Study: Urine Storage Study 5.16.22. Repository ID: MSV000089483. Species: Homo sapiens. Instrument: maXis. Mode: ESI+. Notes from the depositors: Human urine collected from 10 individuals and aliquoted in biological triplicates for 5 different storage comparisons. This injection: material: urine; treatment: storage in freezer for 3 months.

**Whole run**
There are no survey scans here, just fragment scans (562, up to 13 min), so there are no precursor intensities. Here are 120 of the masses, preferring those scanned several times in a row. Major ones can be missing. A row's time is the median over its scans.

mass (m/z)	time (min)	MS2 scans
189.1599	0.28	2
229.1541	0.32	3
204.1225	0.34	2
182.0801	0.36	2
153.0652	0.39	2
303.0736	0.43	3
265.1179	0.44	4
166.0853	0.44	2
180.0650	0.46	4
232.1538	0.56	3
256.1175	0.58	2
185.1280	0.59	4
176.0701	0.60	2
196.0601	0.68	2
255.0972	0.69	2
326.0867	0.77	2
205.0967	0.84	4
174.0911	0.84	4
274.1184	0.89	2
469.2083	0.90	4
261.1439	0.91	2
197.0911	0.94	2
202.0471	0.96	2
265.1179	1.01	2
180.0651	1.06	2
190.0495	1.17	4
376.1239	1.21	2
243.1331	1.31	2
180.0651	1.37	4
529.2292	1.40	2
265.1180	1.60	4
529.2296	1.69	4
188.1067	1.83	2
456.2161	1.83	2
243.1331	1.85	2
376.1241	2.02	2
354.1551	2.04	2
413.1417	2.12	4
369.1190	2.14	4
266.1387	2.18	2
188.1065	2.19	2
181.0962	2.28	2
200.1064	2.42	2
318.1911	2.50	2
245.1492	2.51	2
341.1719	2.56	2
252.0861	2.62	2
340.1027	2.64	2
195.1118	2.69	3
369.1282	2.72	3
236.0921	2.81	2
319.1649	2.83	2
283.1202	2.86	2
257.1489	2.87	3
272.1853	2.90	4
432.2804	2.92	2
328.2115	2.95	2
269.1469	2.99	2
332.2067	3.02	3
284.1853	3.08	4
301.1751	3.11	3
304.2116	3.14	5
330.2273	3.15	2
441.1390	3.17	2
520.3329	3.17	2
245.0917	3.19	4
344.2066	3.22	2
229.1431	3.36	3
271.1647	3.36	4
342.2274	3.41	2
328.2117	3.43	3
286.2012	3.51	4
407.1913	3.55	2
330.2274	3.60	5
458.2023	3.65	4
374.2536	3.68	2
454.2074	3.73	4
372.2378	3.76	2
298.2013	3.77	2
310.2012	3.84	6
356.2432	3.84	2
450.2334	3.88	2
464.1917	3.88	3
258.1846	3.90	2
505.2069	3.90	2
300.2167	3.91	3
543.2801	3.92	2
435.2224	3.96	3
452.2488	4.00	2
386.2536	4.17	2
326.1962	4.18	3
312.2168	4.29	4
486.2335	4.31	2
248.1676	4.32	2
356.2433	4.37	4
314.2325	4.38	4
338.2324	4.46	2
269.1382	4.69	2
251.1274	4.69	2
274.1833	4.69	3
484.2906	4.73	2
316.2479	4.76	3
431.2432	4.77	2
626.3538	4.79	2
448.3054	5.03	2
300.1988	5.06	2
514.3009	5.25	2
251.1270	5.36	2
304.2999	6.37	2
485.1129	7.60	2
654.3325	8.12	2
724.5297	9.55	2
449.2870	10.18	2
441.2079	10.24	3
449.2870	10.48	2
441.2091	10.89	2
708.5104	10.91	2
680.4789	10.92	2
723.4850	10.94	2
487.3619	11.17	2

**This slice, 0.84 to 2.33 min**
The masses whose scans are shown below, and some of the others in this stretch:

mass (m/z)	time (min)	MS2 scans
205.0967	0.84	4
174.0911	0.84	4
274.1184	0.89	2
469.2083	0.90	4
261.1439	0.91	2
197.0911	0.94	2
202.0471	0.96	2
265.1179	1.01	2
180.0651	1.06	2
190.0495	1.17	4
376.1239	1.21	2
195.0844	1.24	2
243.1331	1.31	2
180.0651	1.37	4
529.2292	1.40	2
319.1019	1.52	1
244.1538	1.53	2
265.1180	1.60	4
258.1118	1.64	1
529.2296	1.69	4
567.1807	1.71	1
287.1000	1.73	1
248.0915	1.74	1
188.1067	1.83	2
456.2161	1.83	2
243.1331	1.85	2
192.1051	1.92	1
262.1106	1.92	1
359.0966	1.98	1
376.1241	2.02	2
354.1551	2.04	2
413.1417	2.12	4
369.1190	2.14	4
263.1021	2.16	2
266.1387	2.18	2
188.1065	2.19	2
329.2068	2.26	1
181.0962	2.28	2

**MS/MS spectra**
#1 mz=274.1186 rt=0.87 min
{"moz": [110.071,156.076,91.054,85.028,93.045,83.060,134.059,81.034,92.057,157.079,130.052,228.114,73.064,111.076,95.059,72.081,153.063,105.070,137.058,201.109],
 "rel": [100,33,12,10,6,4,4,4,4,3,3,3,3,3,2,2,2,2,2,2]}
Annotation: Likely formula C14H15N3O3 ([M+H]+, ion C14H16N3O3+). Class: Carboxylic acids and derivatives.
Ranked candidates for C14H15N3O3 [M+H]+:
- O=C(Cc1ccccc1)NC(Cc1cnc[nH]1)C(=O)O, p=0.49
- none of these, p=0.51
Assigned peaks:
- 156.076 = C6H10N3O2+
- 134.059 = C8H8NO+
- 110.071 = C5H8N3+
- 93.045 = C5H5N2+
- 91.054 = C7H7+
- 85.028 = C4H5O2+
- 83.060 = C4H7N2+

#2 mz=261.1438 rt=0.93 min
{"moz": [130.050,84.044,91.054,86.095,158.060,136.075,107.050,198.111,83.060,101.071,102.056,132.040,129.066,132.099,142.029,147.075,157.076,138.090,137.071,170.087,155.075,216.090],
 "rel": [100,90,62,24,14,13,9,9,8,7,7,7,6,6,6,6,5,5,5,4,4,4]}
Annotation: Likely formula C11H20N2O5 ([M+H]+, ion C11H21N2O5+).
Assigned peaks:
- 198.111 = C10H16NO3+ (loss of CH5NO2)
- 158.060 = C10H8NO+
- 157.076 = C10H9N2+
- 147.075 = C5H11N2O3+
- 138.090 = C8H12NO+
- 137.071 = C7H9N2O+
- 136.075 = C8H10NO+
- 130.050 = C5H8NO3+
- 129.066 = C5H9N2O2+
- 107.050 = C7H7O+
- 101.071 = C4H9N2O+
- 91.054 = C7H7+
- 86.095 = C5H12N+
- 84.044 = C4H6NO+
- 83.060 = C4H7N2+

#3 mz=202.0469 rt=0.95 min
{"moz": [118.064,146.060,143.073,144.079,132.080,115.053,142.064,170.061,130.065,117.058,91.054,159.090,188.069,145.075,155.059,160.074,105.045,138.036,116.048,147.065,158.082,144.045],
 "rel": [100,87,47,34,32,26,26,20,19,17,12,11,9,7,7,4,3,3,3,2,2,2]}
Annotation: Best ion formula, uncertain: C9H9NNaO3+. May be an in-source fragment.
Assigned peaks:
- 118.064 = C8H8N+ (loss of CHNaO3)
- 115.053 = C9H7+ (loss of H2NNaO3)
- 91.054 = C7H7+

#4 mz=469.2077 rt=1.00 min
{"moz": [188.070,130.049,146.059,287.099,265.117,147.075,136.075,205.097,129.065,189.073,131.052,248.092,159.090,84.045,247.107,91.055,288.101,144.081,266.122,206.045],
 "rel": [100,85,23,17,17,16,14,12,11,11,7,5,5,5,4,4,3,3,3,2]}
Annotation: Best ion formula, uncertain: C24H29N4O6+. Class: Carboxylic acids and derivatives.
Assigned peaks:
- 287.099 = C10H15N4O6+
- 265.117 = C13H17N2O4+
- 248.092 = C13H14NO4+
- 205.097 = C11H13N2O2+
- 188.070 = C11H10NO2+
- 147.075 = C5H11N2O3+
- 146.059 = C9H8NO+
- 136.075 = C8H10NO+
- 130.049 = C5H8NO3+
- 129.065 = C5H9N2O2+
- 84.045 = C4H6NO+

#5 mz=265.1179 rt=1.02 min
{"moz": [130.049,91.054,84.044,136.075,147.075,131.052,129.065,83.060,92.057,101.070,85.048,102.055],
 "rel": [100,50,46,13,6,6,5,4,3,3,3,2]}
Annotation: Level 2: Phenylacetylglutamine | C13H16N2O4 | [M+H]+ | NC(=O)CCC(NC(=O)Cc1ccccc1)C(=O)O. (Carboxylic acids and derivatives).
Assigned peaks:
- 147.075 = C5H11N2O3+ (piece *NC(CCC(N)=O)C(=O)O)
- 136.075 = C8H10NO+ (piece *NC(=O)Cc1ccccc1)
- 130.049 = C5H8NO3+ (piece *C(CCC(N)=O)C(=O)O)
- 129.065 = C5H9N2O2+
- 102.055 = C4H8NO2+
- 101.070 = C4H9N2O+
- 91.054 = C7H7+ benzyl/tropylium
- 84.044 = C4H6NO+
- 83.060 = C4H7N2+

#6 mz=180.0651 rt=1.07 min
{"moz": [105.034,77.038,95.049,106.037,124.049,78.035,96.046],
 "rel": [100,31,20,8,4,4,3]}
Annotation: The ion is C9H10NO3+. Class: Benzene and substituted derivatives.
Assigned peaks:
- 105.034 = C7H5O+ (loss of C2H5NO2)
- 95.049 = C6H7O+ (loss of C3H3NO2)
- 77.038 = C6H5+

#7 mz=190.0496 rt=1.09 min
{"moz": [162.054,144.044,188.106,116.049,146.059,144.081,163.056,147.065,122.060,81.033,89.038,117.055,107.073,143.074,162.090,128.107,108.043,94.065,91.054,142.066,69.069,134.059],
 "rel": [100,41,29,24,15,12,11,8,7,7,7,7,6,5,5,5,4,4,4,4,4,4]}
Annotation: Likely formula C10H7NO3 ([M+H]+, ion C10H8NO3+).
Assigned peaks:
- 162.054 = C9H8NO2+ (loss of CO)
- 146.059 = C9H8NO+ (loss of CO2)
- 144.044 = C9H6NO+ (loss of CH2O2)
- 116.049 = C8H6N+ (loss of C2H2O3)
- 108.043 = C6H6NO+ (loss of C4H2O2)
- 89.038 = C7H5+
- 81.033 = C5H5O+

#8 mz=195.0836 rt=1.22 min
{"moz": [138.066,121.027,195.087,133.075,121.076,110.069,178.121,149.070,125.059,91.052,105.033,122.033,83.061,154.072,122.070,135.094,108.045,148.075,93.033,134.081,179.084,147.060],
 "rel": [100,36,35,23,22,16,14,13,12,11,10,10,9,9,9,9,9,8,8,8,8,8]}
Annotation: Formula: undetermined. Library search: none.

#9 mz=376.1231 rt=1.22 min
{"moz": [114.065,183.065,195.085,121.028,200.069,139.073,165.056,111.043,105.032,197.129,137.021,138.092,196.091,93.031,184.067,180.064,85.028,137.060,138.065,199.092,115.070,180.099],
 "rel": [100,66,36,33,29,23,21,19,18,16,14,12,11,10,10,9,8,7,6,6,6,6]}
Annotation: Best ion formula, uncertain: C15H22NO10+.
Assigned peaks:
- 200.069 = C12H10NO2+
- 195.085 = C7H15O6+
- 183.065 = C9H11O4+
- 180.064 = C9H10NO3+
- 165.056 = C12H7N+•
- 137.060 = C8H9O2+
- 121.028 = C7H5O2+
- 111.043 = C6H7O2+
- 105.032 = C7H5O+
- 85.028 = C4H5O2+

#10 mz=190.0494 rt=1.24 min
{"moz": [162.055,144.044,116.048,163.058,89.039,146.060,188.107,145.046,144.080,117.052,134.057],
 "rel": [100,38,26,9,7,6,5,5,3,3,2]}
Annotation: C10H7NO3, [M+H]+: Kynurenic acid or an isomer (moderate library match). O=C(O)c1cc(=O)c2ccccc2[nH]1 Ambiguous: 1-oxo-1,2-dihydroisoquinoline-3-carboxylic acid (O=C(O)c1cc2ccccc2c(=O)[nH]1) fits too.
Assigned peaks:
- 162.055 = C9H8NO2+ (loss of CO)
- 144.044 = C9H6NO+ (loss of CH2O2)
- 116.048 = C8H6N+ (loss of C2H2O3)
- 89.039 = C7H5+

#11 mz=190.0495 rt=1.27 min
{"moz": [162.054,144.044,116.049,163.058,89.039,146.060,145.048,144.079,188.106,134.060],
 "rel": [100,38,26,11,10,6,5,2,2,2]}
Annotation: Tentative: Kynurenic acid (C10H7NO3, [M+H]+), c1ccc2c(=O)cc(C(=O)O)[nH]c2c1, or a close isomer. The isomer 1-oxo-1,2-dihydroisoquinoline-3-carboxylic acid (O=C(O)c1cc2ccccc2c(=O)[nH]1) fits about as well.
Assigned peaks:
- 162.054 = C9H8NO2+ (loss of CO)
- 144.044 = C9H6NO+ (loss of CH2O2)
- 134.060 = C8H8NO+ (loss of C2O2)
- 116.049 = C8H6N+ (loss of C2H2O3)
- 89.039 = C7H5+

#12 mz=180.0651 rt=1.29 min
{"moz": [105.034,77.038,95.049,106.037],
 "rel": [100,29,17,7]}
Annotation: The ion is C9H10NO3+. Class: Benzene and substituted derivatives.
Assigned peaks:
- 105.034 = C7H5O+ (loss of C2H5NO2)
- 95.049 = C6H7O+ (loss of C3H3NO2)
- 77.038 = C6H5+

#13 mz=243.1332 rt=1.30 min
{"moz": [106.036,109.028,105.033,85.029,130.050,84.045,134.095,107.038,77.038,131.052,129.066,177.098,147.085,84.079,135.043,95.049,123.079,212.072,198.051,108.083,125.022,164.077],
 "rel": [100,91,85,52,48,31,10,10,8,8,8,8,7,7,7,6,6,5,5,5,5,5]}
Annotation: Best ion formula, uncertain: C11H19N2O4+.
Assigned peaks:
- 135.043 = C8H7O2+
- 134.095 = C9H12N+
- 130.050 = C5H8NO3+
- 129.066 = C5H9N2O2+
- 125.022 = C6H5O3+
- 123.079 = C8H11O+
- 109.028 = C6H5O2+
- 105.033 = C7H5O+
- 95.049 = C6H7O+
- 85.029 = C4H5O2+
- 77.038 = C6H5+

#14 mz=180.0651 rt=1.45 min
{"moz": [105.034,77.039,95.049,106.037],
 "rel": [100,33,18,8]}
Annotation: The ion is C9H10NO3+. Class: Benzene and substituted derivatives.
Assigned peaks:
- 105.034 = C7H5O+ (loss of C2H5NO2)
- 95.049 = C6H7O+ (loss of C3H3NO2)
- 77.039 = C6H5+

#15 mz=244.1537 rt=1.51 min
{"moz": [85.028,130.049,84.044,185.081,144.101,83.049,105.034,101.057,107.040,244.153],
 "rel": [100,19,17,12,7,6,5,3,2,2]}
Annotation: acylcarnitine; CAR 5:1; C12H21NO4; [M+H]+. The chain is known only by its carbons and double bonds.
Assigned peaks:
- 244.153 = C12H22NO4+ (precursor)
- 185.081 = C9H13O4+ (loss of C3H9N)
- 144.101 = C7H14NO2+
- 130.049 = C5H8NO3+
- 105.034 = C7H5O+
- 85.028 = C4H5O2+
- 84.044 = C4H6NO+
- 83.049 = C5H7O+

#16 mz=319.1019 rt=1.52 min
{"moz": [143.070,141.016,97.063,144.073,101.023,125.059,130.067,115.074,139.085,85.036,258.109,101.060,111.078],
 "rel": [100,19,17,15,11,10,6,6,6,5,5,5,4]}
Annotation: Likely formula C13H18O9 ([M+H]+, ion C13H19O9+).
Ranked candidates for C13H18O9 [M+H]+:
- CCC1OC(C)=C(OC2OC(C(=O)O)C(O)C(O)C2O)C1=O (in silico), p=0.11
- CC1=C(OC2OC(C(=O)O)C(O)C(O)C2O)C(=O)CC(C)O1 (in silico), p=0.04
- none of these, p=0.85
Assigned peaks:
- 143.070 = C7H11O3+
- 125.059 = C7H9O2+
- 115.074 = C6H11O2+
- 101.060 = C5H9O2+
- 101.023 = C4H5O3+

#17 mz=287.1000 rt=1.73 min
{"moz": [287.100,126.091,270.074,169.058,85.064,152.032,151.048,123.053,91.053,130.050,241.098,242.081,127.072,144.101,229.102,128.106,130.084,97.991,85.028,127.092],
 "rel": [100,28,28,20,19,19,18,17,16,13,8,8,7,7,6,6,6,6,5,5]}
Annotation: Tentatively Phenylacetylglutamine, NC(=O)CCC(NC(=O)Cc1ccccc1)C(=O)O (C13H16N2O4, [M+Na]+). Class: Carboxylic acids and derivatives.
Ranked candidates for C13H16N2O4 [M+Na]+:
- Phenylacetylglutamine, NC(=O)CCC(NC(=O)Cc1ccccc1)C(=O)O, p=0.54
- none of these, p=0.46
Assigned peaks:
- 287.100 = C13H16N2NaO4+ (precursor)
- 270.074 = C13H13NNaO4+ (loss of NH3)
- 169.058 = C5H10N2NaO3+
- 152.032 = C5H7NNaO3+
- 151.048 = C5H8N2NaO2+
- 144.101 = C7H14NO2+
- 130.050 = C5H8NO3+
- 128.106 = C7H14NO+
- 127.072 = C5H12NaO2+
- 126.091 = C7H12NO+
- 123.053 = C4H8N2NaO+
- 85.064 = C5H9O+
- 85.028 = C4H5O2+

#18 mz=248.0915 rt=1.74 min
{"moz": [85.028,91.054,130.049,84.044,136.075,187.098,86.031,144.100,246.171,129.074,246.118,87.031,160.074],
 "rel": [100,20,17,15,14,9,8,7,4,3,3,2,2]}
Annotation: Likely formula C13H13NO4 ([M+H]+, ion C13H14NO4+).
Assigned peaks:
- 136.075 = C8H10NO+
- 130.049 = C5H8NO3+
- 91.054 = C7H7+
- 85.028 = C4H5O2+
- 84.044 = C4H6NO+

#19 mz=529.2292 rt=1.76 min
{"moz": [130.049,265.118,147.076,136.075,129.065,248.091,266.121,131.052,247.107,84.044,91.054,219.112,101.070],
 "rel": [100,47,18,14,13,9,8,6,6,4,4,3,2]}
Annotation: Elutes with scan 17, and the two masses fit one molecule, C13H16N2O4, as [M+Na]+ there and [2M+H]+ here. That would make the ion C26H33N4O8+.
Assigned peaks:
- 265.118 = C13H17N2O4+
- 248.091 = C13H14NO4+
- 247.107 = C13H15N2O3+
- 147.076 = C5H11N2O3+
- 136.075 = C8H10NO+
- 130.049 = C5H8NO3+
- 129.065 = C5H9N2O2+
- 84.044 = C4H6NO+

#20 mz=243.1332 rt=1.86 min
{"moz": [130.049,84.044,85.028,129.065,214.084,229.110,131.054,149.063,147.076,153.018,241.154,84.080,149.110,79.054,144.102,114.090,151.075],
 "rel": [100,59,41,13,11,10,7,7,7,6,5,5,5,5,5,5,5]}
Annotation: Likely formula C11H18N2O4 ([M+H]+, ion C11H19N2O4+). Class: Carboxylic acids and derivatives.
Ranked candidates for C11H18N2O4 [M+H]+:
- 5-amino-2-(hex-2-enoylamino)-5-oxopentanoic acid, CCCC=CC(=O)NC(CCC(N)=O)C(=O)O (in silico), p=0.19
- none of these, p=0.81
Assigned peaks:
- 151.075 = C9H11O2+ (loss of C2H8N2O2)
- 147.076 = C5H11N2O3+ (loss of C6H8O)
- 144.102 = C7H14NO2+ (loss of C4H5NO2)
- 130.049 = C5H8NO3+
- 129.065 = C5H9N2O2+
- 85.028 = C4H5O2+
- 84.080 = C5H10N+
- 84.044 = C4H6NO+
- 79.054 = C6H7+

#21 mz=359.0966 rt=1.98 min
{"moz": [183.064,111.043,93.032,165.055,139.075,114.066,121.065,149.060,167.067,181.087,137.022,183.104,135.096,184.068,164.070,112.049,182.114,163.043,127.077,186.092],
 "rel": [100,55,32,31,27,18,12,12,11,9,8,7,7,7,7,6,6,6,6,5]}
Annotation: Likely formula C15H18O10 ([M+H]+, ion C15H19O10+). Class: Tannins.
Assigned peaks:
- 183.064 = C9H11O4+
- 165.055 = C9H9O3+
- 149.060 = C9H9O2+
- 139.075 = C8H11O2+
- 137.022 = C7H5O3+
- 121.065 = C8H9O+
- 111.043 = C6H7O2+
- 93.032 = C6H5O+

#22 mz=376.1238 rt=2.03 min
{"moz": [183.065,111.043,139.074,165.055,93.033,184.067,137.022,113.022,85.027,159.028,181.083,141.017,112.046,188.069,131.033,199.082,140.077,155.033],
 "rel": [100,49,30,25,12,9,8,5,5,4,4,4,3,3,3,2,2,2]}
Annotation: Comes out with scan 21, and the two masses fit one molecule, C15H18O10, as [M+H]+ there and [M+NH4]+ here. The ion is then C15H22NO10+.
Assigned peaks:
- 183.065 = C9H11O4+
- 165.055 = C9H9O3+
- 159.028 = C6H7O5+
- 139.074 = C8H11O2+
- 113.022 = C5H5O3+
- 111.043 = C6H7O2+
- 93.033 = C6H5O+

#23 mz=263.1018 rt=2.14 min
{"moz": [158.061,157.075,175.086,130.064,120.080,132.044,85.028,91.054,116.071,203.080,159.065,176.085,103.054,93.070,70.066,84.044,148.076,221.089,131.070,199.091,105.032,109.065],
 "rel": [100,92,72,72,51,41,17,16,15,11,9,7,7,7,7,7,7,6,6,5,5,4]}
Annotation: Likely formula C13H14N2O4 ([M+H]+, ion C13H15N2O4+).
Assigned peaks:
- 203.080 = C11H11N2O2+ (loss of C2H4O2)
- 175.086 = C10H11N2O+ (loss of C3H4O3)
- 158.061 = C10H8NO+
- 157.075 = C10H9N2+
- 148.076 = C9H10NO+
- 132.044 = C8H6NO+
- 130.064 = C9H8N+
- 120.080 = C8H10N+
- 116.071 = C5H10NO2+
- 109.065 = C7H9O+
- 105.032 = C7H5O+
- 103.054 = C8H7+
- 93.070 = C7H9+
- 91.054 = C7H7+
- 85.028 = C4H5O2+
- 84.044 = C4H6NO+
- 70.066 = C4H8N+

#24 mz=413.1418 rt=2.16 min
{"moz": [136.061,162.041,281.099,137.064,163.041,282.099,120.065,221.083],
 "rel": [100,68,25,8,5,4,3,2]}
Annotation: Level 2: N6-Threonylcarbamoyladenosine | C15H20N6O8 | [M+H]+ | CC(O)C(NC(=O)Nc1ncnc2c1ncn2C1OC(CO)C(O)C1O)C(=O)O.
Assigned peaks:
- 282.099 = C14H12N5O2+
- 281.099 = C10H13N6O4+ (piece *n1cnc2c(NC(=O)NC(C(=O)O)C(C)O)ncnc21)
- 162.041 = C6H4N5O+
- 136.061 = C5H6N5+ protonated adenine
- 120.065 = C4H10NO3+ (piece *NC(C(=O)O)C(C)O)

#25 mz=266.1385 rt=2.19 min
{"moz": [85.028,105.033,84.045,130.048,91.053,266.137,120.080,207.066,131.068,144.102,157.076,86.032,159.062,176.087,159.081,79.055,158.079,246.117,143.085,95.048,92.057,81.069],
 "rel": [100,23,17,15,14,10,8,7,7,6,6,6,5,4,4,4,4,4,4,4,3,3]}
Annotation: The ion is C14H20NO4+.
Assigned peaks:
- 266.137 = C14H20NO4+ (precursor)
- 159.081 = C11H11O+
- 144.102 = C7H14NO2+
- 120.080 = C8H10N+
- 105.033 = C7H5O+
- 91.053 = C7H7+
- 85.028 = C4H5O2+
- 84.045 = C4H6NO+

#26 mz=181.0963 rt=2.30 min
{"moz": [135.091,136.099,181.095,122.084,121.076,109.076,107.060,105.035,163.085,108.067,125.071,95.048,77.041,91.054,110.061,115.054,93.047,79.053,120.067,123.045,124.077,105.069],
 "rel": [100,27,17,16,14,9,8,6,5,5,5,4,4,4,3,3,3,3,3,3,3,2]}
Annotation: The ion is C9H13N2O2+.
Assigned peaks:
- 181.095 = C9H13N2O2+ (precursor)
- 136.099 = C8H12N2+•
- 135.091 = C8H11N2+ (loss of CH2O2)
- 125.071 = C6H9N2O+ (loss of C3H4O)
- 122.084 = C7H10N2+•
- 121.076 = C7H9N2+ (loss of C2H4O2)
- 109.076 = C6H9N2+ (loss of C3H4O2)
- 107.060 = C6H7N2+ (loss of C3H6O2)
- 95.048 = C6H7O+ (loss of C3H6N2O)

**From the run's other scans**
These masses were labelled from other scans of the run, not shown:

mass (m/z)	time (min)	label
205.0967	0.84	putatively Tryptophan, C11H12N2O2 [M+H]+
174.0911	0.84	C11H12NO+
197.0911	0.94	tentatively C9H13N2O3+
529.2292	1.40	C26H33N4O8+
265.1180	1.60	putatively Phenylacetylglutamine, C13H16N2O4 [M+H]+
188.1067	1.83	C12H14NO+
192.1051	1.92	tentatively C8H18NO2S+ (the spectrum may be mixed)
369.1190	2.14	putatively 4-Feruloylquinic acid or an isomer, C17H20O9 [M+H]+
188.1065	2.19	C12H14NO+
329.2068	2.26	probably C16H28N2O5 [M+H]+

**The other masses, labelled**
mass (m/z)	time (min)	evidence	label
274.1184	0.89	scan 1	probably C14H15N3O3 [M+H]+
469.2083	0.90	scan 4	tentatively C24H29N4O6+
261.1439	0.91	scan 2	probably C11H20N2O5 [M+H]+
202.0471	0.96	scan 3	tentatively C9H9NNaO3+
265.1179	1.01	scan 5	putatively Phenylacetylglutamine, C13H16N2O4 [M+H]+
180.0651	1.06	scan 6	C9H10NO3+
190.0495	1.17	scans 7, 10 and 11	tentatively Kynurenic acid or an isomer, C10H7NO3 [M+H]+
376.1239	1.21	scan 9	tentatively C15H22NO10+
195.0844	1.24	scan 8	unknown
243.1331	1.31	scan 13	tentatively C11H19N2O4+
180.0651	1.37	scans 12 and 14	C9H10NO3+
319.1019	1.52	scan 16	probably C13H18O9 [M+H]+
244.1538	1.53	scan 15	CAR 5:1, C12H21NO4 [M+H]+
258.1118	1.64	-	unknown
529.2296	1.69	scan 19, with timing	probably [2M+H]+ of the molecule that gives 287.1000 (tentatively Phenylacetylglutamine)
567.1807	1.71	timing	probably [2M+K]+ of the molecule that gives 287.1000 (tentatively Phenylacetylglutamine)
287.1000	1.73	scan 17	tentatively Phenylacetylglutamine, C13H16N2O4 [M+Na]+
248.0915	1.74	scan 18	probably C13H13NO4 [M+H]+
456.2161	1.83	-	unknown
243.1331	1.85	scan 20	probably C11H18N2O4 [M+H]+
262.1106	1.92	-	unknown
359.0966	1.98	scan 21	probably C15H18O10 [M+H]+
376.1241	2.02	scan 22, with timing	probably [M+NH4]+ of the molecule that gives 359.0966 (C15H18O10)
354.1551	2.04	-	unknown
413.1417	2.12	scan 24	putatively N6-Threonylcarbamoyladenosine, C15H20N6O8 [M+H]+
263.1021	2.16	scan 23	probably C13H14N2O4 [M+H]+
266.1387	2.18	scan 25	C14H20NO4+
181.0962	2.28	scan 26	C9H13N2O2+

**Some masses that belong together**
- At 1.73 min, 3 masses probably come from one molecule, tentatively Phenylacetylglutamine (C13H16N2O4): 287.1000 [M+Na]+, 529.2296 [2M+H]+ and 567.1807 [2M+K]+.
- At 1.98 min, 2 masses probably come from one molecule, C15H18O10: 359.0966 [M+H]+ and 376.1241 [M+NH4]+.